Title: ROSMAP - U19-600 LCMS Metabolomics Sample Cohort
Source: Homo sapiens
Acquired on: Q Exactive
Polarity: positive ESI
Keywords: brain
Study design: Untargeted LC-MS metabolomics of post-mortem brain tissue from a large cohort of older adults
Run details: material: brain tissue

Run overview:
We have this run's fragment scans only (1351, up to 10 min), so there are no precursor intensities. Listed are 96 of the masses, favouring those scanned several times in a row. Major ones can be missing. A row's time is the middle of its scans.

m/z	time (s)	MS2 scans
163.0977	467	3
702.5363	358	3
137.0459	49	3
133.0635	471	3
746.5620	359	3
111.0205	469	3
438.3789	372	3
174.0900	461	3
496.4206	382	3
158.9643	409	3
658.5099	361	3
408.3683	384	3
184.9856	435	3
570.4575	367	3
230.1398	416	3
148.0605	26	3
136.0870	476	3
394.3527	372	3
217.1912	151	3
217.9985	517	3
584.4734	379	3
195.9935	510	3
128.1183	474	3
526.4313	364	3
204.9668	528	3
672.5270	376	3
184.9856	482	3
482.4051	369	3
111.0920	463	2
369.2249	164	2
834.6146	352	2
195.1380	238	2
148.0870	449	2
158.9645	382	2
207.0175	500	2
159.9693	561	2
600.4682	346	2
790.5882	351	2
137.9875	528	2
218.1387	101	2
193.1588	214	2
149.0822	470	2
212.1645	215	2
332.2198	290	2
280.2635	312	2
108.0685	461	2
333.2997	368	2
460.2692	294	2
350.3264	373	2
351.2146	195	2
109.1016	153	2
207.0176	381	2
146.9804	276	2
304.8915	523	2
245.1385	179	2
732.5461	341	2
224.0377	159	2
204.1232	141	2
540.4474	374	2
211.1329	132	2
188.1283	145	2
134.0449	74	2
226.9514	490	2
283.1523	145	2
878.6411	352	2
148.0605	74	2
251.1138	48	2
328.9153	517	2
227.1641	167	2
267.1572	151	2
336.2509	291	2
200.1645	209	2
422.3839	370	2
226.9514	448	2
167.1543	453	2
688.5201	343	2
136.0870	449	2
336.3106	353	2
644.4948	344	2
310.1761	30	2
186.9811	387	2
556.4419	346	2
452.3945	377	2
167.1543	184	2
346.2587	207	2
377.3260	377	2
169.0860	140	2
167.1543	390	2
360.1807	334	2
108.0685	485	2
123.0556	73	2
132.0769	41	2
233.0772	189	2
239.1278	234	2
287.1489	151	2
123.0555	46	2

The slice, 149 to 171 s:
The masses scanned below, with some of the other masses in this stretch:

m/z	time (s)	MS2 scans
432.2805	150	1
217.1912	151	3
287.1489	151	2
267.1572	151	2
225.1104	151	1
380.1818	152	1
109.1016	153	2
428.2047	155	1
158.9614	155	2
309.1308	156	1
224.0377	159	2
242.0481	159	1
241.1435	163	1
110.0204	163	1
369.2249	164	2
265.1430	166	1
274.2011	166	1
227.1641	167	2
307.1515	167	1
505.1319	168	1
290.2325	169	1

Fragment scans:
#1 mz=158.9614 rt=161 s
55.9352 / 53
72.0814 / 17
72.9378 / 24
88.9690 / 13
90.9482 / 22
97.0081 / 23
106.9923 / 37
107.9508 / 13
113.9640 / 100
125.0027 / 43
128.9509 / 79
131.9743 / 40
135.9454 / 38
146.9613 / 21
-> Likely salt cluster ion.

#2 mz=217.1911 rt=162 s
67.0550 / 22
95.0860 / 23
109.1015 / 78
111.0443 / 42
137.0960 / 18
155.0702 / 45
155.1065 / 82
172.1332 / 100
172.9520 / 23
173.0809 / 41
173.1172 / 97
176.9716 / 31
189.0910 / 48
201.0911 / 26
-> Best ion formula, uncertain: C11H25N2O2+. This ion alone may not settle the call. Some main peaks are unassigned, so the spectrum may be mixed.

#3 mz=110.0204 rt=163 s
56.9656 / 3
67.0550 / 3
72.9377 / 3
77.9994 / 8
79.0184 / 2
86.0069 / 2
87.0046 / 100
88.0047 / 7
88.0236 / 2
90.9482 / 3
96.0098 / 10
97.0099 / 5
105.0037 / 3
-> Likely inorganic or metal-containing ion. A better scan would help confirm this.

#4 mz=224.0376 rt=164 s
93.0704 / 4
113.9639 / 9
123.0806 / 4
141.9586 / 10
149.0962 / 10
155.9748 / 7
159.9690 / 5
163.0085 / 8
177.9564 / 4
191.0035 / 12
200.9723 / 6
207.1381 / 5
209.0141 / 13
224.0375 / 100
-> C10H10NO3S+; most likely C10H9NO3S as [M+H]+. No structure assigned.

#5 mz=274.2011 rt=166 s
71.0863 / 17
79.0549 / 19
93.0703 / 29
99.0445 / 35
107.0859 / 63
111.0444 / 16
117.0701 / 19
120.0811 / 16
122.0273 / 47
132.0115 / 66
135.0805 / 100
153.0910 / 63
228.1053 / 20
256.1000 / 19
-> Best ion formula, uncertain: C14H28NO4+. A better scan would help confirm this.
Peaks: m/z 135.0805 C9H11O+; m/z 120.0811 C8H10N+; m/z 117.0701 C9H9+; m/z 111.0444 C6H7O2+; m/z 107.0859 C8H11+; m/z 99.0445 C5H7O2+; m/z 93.0703 C7H9+; m/z 79.0549 C6H7+; m/z 71.0863 C5H11+

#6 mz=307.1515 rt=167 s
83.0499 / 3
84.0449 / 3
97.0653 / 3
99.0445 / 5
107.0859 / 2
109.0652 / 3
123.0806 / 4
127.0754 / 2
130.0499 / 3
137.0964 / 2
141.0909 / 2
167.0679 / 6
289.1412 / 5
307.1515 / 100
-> Best ion formula, uncertain: C15H24NaO5+. A better scan would help confirm this.
Peaks: m/z 307.1515 C15H24NaO5+ (precursor); m/z 289.1412 C15H22NaO4+ (H2O lost); m/z 167.0679 C7H12NaO3+; m/z 141.0909 C8H13O2+; m/z 137.0964 C9H13O+; m/z 127.0754 C7H11O2+; m/z 123.0806 C8H11O+; m/z 109.0652 C7H9O+; m/z 107.0859 C8H11+; m/z 99.0445 C5H7O2+; m/z 97.0653 C6H9O+; m/z 83.0499 C5H7O+

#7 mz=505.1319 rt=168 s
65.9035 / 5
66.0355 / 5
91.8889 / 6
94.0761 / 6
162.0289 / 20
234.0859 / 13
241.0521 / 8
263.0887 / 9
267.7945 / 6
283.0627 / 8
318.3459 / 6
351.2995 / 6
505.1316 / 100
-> Ion formula C22H26NaO12+; adduct and structure open. This ion alone may not settle the call.

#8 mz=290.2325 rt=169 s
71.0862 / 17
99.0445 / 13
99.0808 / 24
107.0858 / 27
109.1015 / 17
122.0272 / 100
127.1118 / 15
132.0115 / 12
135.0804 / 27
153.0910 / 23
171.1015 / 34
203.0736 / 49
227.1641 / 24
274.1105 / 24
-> C15H32NO4+; most likely C15H28O4 as [M+NH4]+. No structure assigned. Some main peaks are unassigned, so the spectrum may be mixed.

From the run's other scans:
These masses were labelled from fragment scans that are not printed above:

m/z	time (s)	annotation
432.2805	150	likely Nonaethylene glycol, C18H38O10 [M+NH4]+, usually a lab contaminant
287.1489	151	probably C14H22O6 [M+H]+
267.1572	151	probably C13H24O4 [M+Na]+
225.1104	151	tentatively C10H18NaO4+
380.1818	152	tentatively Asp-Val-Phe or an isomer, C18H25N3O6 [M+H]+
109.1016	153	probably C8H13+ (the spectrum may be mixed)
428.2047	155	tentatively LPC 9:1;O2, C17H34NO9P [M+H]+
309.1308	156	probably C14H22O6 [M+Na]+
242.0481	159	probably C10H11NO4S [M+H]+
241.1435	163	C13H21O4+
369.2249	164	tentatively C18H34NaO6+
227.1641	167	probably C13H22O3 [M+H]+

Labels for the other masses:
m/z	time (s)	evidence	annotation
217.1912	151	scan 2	tentatively C11H25N2O2+ (the spectrum may be mixed)
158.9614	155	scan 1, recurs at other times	probably a salt cluster ion (perhaps background, or a peak's tail)
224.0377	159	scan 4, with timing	probably [M+H-H2O]+ of the molecule that gives 242.0481 (C10H11NO4S)
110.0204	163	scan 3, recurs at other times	probably an inorganic or metal-containing ion (perhaps background, or a peak's tail)
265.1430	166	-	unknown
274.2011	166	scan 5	tentatively C14H28NO4+
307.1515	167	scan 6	tentatively C15H24NaO5+
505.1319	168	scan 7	probably C22H26NaO12+
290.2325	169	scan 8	probably C15H28O4 [M+NH4]+ (the spectrum may be mixed)

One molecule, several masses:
- At 159 s, 2 masses probably come from one molecule, C10H11NO4S: 242.0481 [M+H]+ and 224.0377 [M+H-H2O]+.